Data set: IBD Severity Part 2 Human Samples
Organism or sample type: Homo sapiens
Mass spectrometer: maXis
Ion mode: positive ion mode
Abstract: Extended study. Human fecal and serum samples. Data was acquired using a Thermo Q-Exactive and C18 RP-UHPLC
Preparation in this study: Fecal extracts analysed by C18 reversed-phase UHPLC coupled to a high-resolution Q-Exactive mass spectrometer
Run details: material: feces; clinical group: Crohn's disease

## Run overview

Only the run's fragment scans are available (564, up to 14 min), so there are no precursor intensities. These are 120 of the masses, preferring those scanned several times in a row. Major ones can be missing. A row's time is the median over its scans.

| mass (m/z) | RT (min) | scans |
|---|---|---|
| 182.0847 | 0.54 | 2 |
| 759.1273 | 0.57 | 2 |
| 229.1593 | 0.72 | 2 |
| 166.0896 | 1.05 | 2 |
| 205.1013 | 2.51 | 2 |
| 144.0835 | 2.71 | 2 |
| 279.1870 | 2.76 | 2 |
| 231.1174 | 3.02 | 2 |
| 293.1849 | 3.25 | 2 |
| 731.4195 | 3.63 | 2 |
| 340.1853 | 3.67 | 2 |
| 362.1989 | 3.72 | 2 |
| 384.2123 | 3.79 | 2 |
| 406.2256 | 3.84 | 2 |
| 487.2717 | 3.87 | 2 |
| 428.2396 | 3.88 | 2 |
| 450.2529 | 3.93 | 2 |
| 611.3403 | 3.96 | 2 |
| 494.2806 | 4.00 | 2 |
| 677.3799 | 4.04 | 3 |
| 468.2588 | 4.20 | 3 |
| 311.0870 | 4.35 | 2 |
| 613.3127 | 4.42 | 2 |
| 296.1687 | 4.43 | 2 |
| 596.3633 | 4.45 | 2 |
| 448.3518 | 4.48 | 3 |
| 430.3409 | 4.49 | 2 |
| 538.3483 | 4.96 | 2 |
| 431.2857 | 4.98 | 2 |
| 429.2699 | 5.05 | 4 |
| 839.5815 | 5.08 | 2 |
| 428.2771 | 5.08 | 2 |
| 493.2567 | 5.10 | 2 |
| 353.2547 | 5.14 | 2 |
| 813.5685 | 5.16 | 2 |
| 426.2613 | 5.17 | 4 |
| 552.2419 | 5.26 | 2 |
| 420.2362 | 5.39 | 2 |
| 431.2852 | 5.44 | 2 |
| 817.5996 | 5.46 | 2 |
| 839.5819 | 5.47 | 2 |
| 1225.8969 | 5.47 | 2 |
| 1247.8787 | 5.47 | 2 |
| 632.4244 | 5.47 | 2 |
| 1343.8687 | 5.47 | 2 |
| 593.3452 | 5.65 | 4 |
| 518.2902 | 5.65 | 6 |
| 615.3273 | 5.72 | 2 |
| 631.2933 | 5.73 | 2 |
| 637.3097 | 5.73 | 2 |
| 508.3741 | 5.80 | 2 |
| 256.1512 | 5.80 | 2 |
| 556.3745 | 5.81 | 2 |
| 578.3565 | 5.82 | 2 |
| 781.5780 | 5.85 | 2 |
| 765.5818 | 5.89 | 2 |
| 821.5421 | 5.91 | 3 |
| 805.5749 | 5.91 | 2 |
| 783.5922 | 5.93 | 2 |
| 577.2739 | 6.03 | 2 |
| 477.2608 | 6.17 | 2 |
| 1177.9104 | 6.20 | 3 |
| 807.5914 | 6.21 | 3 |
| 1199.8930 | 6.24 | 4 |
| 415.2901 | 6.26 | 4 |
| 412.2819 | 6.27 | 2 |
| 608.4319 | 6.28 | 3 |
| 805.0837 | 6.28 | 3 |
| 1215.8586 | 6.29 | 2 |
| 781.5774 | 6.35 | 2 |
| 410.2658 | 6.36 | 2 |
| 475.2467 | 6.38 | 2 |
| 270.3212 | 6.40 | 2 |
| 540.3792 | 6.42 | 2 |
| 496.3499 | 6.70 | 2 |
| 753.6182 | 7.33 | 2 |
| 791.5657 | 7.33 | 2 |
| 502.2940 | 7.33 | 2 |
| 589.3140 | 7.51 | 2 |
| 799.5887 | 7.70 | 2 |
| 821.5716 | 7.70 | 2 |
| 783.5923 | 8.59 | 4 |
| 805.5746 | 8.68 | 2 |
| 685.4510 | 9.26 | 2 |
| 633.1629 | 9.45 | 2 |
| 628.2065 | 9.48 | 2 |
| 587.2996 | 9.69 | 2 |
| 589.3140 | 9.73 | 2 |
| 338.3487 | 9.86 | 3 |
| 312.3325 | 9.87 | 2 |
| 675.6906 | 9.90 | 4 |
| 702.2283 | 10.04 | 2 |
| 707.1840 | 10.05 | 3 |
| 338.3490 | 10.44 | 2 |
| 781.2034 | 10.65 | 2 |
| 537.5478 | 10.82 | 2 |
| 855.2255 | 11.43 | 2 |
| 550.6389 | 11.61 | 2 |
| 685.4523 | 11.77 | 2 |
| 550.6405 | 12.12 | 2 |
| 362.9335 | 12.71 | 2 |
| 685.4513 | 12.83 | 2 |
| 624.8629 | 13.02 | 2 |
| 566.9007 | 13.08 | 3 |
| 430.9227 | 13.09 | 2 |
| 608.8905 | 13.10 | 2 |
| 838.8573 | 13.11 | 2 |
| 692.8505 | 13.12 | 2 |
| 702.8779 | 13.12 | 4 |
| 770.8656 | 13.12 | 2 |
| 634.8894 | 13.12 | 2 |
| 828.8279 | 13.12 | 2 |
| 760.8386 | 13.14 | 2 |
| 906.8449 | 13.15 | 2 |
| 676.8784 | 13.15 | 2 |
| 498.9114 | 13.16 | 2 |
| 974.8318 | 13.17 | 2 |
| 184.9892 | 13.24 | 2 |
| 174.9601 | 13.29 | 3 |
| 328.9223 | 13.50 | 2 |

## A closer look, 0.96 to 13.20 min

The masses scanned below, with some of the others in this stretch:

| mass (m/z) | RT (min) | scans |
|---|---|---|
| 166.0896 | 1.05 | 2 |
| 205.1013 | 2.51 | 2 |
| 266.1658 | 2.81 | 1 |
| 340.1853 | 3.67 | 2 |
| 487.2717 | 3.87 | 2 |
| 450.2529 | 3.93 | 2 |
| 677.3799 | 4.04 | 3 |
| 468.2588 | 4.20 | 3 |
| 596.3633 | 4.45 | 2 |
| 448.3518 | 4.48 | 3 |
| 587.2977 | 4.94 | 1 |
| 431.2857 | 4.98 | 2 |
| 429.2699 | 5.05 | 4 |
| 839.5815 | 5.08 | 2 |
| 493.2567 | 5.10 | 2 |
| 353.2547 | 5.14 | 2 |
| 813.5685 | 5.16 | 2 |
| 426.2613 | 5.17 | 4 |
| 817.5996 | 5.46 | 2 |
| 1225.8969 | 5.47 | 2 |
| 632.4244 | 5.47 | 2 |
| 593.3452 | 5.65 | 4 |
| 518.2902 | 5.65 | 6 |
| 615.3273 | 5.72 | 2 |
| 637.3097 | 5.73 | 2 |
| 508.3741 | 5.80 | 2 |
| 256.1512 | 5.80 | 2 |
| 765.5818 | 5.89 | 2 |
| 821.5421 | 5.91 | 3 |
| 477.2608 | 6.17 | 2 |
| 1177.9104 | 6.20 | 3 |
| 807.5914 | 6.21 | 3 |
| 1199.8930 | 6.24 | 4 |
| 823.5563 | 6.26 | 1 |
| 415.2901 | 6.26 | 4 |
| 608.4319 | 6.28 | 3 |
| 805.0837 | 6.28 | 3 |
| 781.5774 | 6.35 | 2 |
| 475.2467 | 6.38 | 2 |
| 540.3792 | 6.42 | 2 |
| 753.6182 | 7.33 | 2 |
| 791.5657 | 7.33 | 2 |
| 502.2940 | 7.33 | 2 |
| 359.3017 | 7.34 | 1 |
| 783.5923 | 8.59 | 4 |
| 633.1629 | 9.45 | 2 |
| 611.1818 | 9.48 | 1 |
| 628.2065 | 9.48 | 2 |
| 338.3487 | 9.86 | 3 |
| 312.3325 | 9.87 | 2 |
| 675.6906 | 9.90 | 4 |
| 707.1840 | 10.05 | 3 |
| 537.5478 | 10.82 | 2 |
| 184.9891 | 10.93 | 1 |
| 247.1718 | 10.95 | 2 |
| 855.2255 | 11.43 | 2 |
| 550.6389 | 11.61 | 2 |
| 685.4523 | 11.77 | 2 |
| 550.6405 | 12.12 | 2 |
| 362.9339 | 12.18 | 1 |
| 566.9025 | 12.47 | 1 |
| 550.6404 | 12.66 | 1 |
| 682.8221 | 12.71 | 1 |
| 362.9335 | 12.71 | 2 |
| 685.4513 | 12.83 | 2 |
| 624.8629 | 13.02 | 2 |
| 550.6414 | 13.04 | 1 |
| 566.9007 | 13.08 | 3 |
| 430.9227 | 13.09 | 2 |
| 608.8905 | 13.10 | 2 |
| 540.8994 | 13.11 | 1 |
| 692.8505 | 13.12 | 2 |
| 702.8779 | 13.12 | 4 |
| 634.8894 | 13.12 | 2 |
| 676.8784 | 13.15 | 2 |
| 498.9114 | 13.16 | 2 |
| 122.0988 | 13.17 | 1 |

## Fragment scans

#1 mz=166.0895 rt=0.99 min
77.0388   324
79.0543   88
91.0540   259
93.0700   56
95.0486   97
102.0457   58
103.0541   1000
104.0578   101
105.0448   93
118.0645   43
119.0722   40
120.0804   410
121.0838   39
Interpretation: [M+H]+ of C9H11NO2; a weak lead is Phenylalanine, NC(Cc1ccccc1)C(=O)O or something close to it. Estimated probability 0.54.
Structure candidates for C9H11NO2 [M+H]+, most likely first: Phenylalanine, NC(Cc1ccccc1)C(=O)O, p=0.36 | something else, p=0.64
Peaks: m/z 77.0388 C6H5+ (loss of C3H7NO2) | m/z 79.0543 C6H7+ (loss of C3H5NO2) | m/z 91.0540 C7H7+ (loss of C2H5NO2) | m/z 93.0700 C7H9+ (loss of C2H3NO2) | m/z 95.0486 C6H7O+ (loss of C3H5NO) | m/z 103.0541 C8H7+ (loss of CH5NO2) | m/z 118.0645 C8H8N+ (loss of CH4O2) | m/z 120.0804 C8H10N+ (loss of CH2O2)

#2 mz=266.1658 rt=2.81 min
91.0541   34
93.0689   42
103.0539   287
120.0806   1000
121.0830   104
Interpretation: Tentative composition C17H20N3+. Estimated probability 0.82.
Peaks: m/z 93.0689 C7H9+ (loss of C10H11N3) | m/z 103.0539 C8H7+ (loss of C9H13N3) | m/z 120.0806 C8H10N+ (loss of C9H10N2)

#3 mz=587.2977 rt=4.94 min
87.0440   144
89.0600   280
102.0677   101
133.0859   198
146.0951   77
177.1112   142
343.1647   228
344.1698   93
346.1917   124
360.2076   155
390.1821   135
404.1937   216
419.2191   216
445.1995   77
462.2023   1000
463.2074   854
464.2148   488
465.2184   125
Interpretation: Tentative composition C33H39N4O6+. Estimated probability 0.74. Class: Tetrapyrroles and derivatives.
Structure candidates for C33H38N4O6 [M+H]+, most likely first: C=CC1=C(C)C(=O)NC1=CC1=NC(=Cc2[nH]c(CC3NC(=O)C(CC)=C3C)c(C)c2CCC(=O)O)C(CCC(=O)O)=C1C (in silico), p=0.10 | something else, p=0.90
Peaks: m/z 87.0440 C4H7O2+ | m/z 146.0951 C10H12N+ | m/z 404.1937 C24H26N3O3+ (loss of C9H13NO3) | m/z 445.1995 C28H29O5+ (loss of C5H10N4O) | m/z 463.2074 C28H31O6+ (loss of C5H8N4)

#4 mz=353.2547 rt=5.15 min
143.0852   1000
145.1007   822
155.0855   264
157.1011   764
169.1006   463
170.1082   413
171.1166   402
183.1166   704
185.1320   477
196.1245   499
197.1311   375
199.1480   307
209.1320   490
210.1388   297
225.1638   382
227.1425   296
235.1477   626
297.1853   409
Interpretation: Tentative composition C24H33O2+. Estimated probability 0.79.
Peaks: m/z 143.0852 C11H11+ | m/z 145.1007 C11H13+ | m/z 155.0855 C12H11+ (loss of C12H22O2) | m/z 157.1011 C12H13+ (loss of C12H20O2) | m/z 169.1006 C13H13+ (loss of C11H20O2) | m/z 171.1166 C13H15+ (loss of C11H18O2) | m/z 183.1166 C14H15+ (loss of C10H18O2) | m/z 185.1320 C14H17+ (loss of C10H16O2) | m/z 197.1311 C15H17+ (loss of C9H16O2) | m/z 199.1480 C15H19+ (loss of C9H14O2) | m/z 209.1320 C16H17+ (loss of C8H16O2) | m/z 225.1638 C17H21+ (loss of C7H12O2) | m/z 227.1425 C16H19O+ (loss of C8H14O) | m/z 235.1477 C18H19+ (loss of C6H14O2) | m/z 297.1853 C20H25O2+ (loss of C4H8)

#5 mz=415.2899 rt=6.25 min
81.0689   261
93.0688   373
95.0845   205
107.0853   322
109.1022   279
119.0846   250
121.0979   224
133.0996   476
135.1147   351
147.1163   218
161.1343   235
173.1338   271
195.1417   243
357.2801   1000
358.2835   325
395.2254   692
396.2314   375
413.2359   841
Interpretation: Tentative composition C26H39O4+. Possibly formed in the source. Estimated probability 0.66.
Peaks: m/z 81.0689 C6H9+ | m/z 93.0688 C7H9+ | m/z 95.0845 C7H11+ | m/z 107.0853 C8H11+ | m/z 109.1022 C8H13+ | m/z 119.0846 C9H11+ | m/z 133.0996 C10H13+ | m/z 135.1147 C10H15+ | m/z 147.1163 C11H15+ | m/z 357.2801 C24H37O2+ (loss of C2H2O2)

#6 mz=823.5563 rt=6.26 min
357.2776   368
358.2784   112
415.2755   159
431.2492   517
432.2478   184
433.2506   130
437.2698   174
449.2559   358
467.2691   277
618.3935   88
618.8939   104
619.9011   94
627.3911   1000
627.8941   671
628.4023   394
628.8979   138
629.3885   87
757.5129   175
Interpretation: Tentative composition C48H80KO8+. Another ion of the same compound would help confirm this. Estimated probability 0.53.
Peaks: m/z 357.2776 C24H37O2+ | m/z 431.2492 C24H40KO4+ | m/z 437.2698 C28H37O4+ | m/z 467.2691 C24H44KO6+ | m/z 757.5129 C47H74KO5+

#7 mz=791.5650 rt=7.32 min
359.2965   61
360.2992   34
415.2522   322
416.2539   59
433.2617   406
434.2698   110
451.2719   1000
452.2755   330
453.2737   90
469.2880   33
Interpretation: Tentative composition C48H80KO6+. Another ion of the same compound would help confirm this. Some main peaks are unassigned, so the spectrum may be mixed.

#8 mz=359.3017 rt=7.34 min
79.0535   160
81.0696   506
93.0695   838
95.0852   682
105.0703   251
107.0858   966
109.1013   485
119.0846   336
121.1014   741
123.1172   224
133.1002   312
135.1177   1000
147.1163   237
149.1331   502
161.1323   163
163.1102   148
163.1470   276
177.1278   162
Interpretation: Tentative composition C24H39O2+. Estimated probability 0.80.
Peaks: m/z 79.0535 C6H7+ | m/z 81.0696 C6H9+ | m/z 93.0695 C7H9+ | m/z 95.0852 C7H11+ | m/z 105.0703 C8H9+ | m/z 107.0858 C8H11+ | m/z 109.1013 C8H13+ | m/z 119.0846 C9H11+ | m/z 121.1014 C9H13+ | m/z 123.1172 C9H15+ | m/z 133.1002 C10H13+ | m/z 135.1177 C10H15+ | m/z 147.1163 C11H15+ | m/z 149.1331 C11H17+ | m/z 161.1323 C12H17+ (loss of C12H22O2) | m/z 163.1102 C11H15O+ (loss of C13H24O) | m/z 163.1470 C12H19+ (loss of C12H20O2) | m/z 177.1278 C12H17O+ (loss of C12H22O)

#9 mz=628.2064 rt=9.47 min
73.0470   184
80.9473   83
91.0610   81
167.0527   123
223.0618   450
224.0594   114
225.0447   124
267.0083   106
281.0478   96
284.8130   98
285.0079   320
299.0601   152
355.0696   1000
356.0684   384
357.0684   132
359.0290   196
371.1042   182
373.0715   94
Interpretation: Reads as siloxane background ion. A better scan would help confirm this. Estimated probability 0.86.

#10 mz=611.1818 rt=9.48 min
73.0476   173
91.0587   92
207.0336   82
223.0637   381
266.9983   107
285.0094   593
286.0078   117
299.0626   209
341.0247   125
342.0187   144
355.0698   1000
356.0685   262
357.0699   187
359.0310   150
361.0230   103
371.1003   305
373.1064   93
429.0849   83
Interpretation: Reads as siloxane background ion. Estimated probability 0.95.

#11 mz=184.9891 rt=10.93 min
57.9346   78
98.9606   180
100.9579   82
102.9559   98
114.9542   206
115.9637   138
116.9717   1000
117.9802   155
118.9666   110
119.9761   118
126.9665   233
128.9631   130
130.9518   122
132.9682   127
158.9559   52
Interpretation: Reads as inorganic or metal-containing ion. Estimated probability 0.80.

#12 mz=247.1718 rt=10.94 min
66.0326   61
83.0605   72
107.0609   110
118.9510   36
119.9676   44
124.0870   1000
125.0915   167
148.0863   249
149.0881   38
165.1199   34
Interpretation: Tentative composition C16H23O2+. Estimated probability 0.54.

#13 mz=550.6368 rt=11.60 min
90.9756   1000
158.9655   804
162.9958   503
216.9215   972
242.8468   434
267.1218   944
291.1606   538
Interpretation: Reads as inorganic or metal-containing ion. Estimated probability 0.80.

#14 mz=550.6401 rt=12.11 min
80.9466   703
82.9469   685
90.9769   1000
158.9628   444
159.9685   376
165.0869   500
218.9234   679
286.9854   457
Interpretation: Reads as inorganic or metal-containing ion. A better scan would help confirm this. Estimated probability 0.74.

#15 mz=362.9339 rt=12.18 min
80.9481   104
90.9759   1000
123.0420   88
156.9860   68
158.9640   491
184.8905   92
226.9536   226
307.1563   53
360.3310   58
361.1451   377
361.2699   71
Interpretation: Reads as inorganic or metal-containing ion. Estimated probability 0.80.

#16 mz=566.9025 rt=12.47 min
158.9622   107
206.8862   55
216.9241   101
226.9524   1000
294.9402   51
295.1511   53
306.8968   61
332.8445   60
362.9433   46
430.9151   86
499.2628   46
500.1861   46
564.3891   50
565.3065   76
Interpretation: Reads as inorganic or metal-containing ion. A better scan would help confirm this. Estimated probability 0.57.

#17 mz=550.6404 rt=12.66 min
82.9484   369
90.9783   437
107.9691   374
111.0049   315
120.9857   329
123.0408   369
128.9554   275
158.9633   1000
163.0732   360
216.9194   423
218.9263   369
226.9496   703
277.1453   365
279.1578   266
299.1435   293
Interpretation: Reads as inorganic or metal-containing ion. A better scan would help confirm this. Estimated probability 0.71.

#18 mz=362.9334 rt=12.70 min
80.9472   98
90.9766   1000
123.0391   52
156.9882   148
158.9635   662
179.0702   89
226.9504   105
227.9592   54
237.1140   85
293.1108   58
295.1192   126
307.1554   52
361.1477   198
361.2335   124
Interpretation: Reads as inorganic or metal-containing ion. Estimated probability 0.80.

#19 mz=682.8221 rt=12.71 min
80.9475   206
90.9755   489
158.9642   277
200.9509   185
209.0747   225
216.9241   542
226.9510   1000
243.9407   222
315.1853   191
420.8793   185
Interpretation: Reads as inorganic or metal-containing ion. Estimated probability 0.80.

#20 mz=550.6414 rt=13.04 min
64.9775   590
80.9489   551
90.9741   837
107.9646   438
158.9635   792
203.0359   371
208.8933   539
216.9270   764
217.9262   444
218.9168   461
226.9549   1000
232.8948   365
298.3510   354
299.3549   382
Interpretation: Reads as inorganic or metal-containing ion. A better scan would help confirm this. Estimated probability 0.73.

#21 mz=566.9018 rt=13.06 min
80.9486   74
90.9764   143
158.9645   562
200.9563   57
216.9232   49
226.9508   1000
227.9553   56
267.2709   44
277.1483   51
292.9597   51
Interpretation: Reads as inorganic or metal-containing ion. Estimated probability 0.80.

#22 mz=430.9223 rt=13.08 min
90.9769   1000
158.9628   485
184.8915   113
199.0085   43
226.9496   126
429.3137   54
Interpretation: Reads as inorganic or metal-containing ion. Estimated probability 0.80.

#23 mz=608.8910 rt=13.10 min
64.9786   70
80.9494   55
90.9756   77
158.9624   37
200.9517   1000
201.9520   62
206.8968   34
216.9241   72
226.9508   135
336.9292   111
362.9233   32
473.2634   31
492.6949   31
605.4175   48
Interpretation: Reads as inorganic or metal-containing ion. Estimated probability 0.80.

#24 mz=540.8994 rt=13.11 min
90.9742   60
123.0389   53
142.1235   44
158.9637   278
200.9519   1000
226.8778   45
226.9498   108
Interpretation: Reads as inorganic or metal-containing ion. Estimated probability 0.80.

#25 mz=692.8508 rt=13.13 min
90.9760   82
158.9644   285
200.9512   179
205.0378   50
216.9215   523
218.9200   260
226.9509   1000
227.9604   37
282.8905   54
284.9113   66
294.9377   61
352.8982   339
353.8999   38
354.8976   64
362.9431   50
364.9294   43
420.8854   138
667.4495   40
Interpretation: Reads as inorganic or metal-containing ion. Estimated probability 0.80.

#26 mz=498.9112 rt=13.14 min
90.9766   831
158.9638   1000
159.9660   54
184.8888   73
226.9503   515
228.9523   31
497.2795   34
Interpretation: Reads as inorganic or metal-containing ion. Estimated probability 0.80.

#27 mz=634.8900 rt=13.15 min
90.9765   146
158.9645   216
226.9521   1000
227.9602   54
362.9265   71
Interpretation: Reads as inorganic or metal-containing ion. Estimated probability 0.80.

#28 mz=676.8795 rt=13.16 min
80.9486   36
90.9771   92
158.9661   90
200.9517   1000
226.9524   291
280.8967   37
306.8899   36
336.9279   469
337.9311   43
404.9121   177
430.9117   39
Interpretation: Reads as inorganic or metal-containing ion. Estimated probability 0.80.

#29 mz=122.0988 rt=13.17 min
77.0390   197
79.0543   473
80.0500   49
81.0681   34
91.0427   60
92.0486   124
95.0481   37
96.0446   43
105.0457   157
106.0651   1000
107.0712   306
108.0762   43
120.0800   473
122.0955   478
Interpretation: Ion C8H12N+, likely [M+H]+ of C8H11N; structure open. Estimated probability 0.88.
Structure candidates for C8H11N [M+H]+, most likely first: 2,4,6-Trimethylpyridine, Cc1cc(C)nc(C)c1, p=0.25 | 2,4-Dimethylaniline, Cc1ccc(N)c(C)c1, p=0.07 | N,N-Dimethylaniline, CN(C)c1ccccc1, p=0.04 | something else, p=0.64
Peaks: m/z 77.0390 C6H5+ (loss of C2H7N) | m/z 79.0543 C6H7+ (loss of C2H5N) | m/z 80.0500 C5H6N+ (loss of C3H6) | m/z 92.0486 C6H6N+ (loss of C2H6) | m/z 106.0651 C7H8N+ (loss of CH4) | m/z 122.0955 precursor

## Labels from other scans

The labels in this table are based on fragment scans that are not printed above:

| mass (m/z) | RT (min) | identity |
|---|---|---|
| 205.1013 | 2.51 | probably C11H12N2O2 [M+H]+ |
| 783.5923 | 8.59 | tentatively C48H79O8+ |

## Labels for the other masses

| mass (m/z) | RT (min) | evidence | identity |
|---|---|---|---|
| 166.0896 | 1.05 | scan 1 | tentatively Phenylalanine or an isomer, C9H11NO2 [M+H]+ |
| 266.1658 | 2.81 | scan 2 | tentatively C17H20N3+ |
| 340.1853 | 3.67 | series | likely an ethoxylated polymer, in a series 44.026 Da apart in neutral mass |
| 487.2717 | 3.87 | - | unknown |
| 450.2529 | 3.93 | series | likely an ethoxylated polymer, in a series 44.026 Da apart in neutral mass |
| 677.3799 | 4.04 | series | likely an ethoxylated polymer, in a series 44.026 Da apart in neutral mass |
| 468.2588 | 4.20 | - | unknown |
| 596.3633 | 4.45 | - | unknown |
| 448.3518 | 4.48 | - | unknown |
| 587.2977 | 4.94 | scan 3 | tentatively C33H39N4O6+ |
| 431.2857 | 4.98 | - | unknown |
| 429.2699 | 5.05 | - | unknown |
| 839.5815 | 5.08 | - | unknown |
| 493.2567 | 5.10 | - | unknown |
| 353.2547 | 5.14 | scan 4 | tentatively C24H33O2+ |
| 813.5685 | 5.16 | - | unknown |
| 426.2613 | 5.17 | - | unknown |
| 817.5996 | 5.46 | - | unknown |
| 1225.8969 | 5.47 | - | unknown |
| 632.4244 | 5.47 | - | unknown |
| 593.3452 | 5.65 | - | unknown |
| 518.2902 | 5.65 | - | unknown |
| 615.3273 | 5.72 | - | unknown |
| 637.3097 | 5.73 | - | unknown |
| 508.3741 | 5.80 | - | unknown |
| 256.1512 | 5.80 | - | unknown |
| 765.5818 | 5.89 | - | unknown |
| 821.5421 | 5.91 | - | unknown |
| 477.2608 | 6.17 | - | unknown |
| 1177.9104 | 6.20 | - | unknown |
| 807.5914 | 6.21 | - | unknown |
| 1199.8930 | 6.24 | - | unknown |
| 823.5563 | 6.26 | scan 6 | tentatively C48H80KO8+ |
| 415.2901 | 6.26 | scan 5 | tentatively C26H39O4+ |
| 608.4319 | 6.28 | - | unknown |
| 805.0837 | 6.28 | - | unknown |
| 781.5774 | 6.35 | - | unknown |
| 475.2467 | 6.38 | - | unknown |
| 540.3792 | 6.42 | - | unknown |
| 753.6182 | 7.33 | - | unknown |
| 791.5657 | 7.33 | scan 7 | tentatively C48H80KO6+ (the spectrum may be mixed) |
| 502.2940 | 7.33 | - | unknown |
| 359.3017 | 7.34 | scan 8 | tentatively C24H39O2+ |
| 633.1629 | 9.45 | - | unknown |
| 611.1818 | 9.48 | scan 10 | probably a siloxane background ion |
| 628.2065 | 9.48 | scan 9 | probably a siloxane background ion |
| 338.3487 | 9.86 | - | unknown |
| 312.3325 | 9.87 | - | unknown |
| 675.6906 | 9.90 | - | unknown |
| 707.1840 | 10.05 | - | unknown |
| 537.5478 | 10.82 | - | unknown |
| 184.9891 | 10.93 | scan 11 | probably an inorganic or metal-containing ion |
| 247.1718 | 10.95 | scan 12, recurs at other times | tentatively C16H23O2+ (perhaps background, or a peak's tail) |
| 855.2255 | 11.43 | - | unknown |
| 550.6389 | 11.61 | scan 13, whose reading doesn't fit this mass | unknown |
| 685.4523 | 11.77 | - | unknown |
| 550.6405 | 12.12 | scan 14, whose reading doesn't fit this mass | unknown |
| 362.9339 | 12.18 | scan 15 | probably an inorganic or metal-containing ion |
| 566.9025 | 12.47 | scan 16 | probably an inorganic or metal-containing ion |
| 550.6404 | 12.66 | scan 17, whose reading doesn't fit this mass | unknown |
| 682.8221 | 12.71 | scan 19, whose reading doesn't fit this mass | unknown |
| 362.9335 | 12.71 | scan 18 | probably an inorganic or metal-containing ion |
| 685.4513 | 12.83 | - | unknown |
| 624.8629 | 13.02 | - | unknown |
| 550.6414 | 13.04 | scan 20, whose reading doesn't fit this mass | unknown |
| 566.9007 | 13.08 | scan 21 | probably an inorganic or metal-containing ion |
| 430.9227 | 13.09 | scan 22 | probably an inorganic or metal-containing ion |
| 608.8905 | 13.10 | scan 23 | probably an inorganic or metal-containing ion |
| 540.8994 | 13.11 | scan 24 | probably an inorganic or metal-containing ion |
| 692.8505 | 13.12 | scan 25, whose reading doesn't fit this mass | unknown |
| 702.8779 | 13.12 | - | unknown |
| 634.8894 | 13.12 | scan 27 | probably an inorganic or metal-containing ion |
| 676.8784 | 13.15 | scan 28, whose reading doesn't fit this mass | unknown |
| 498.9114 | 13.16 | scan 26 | probably an inorganic or metal-containing ion |
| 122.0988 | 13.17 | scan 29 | probably C8H11N [M+H]+ |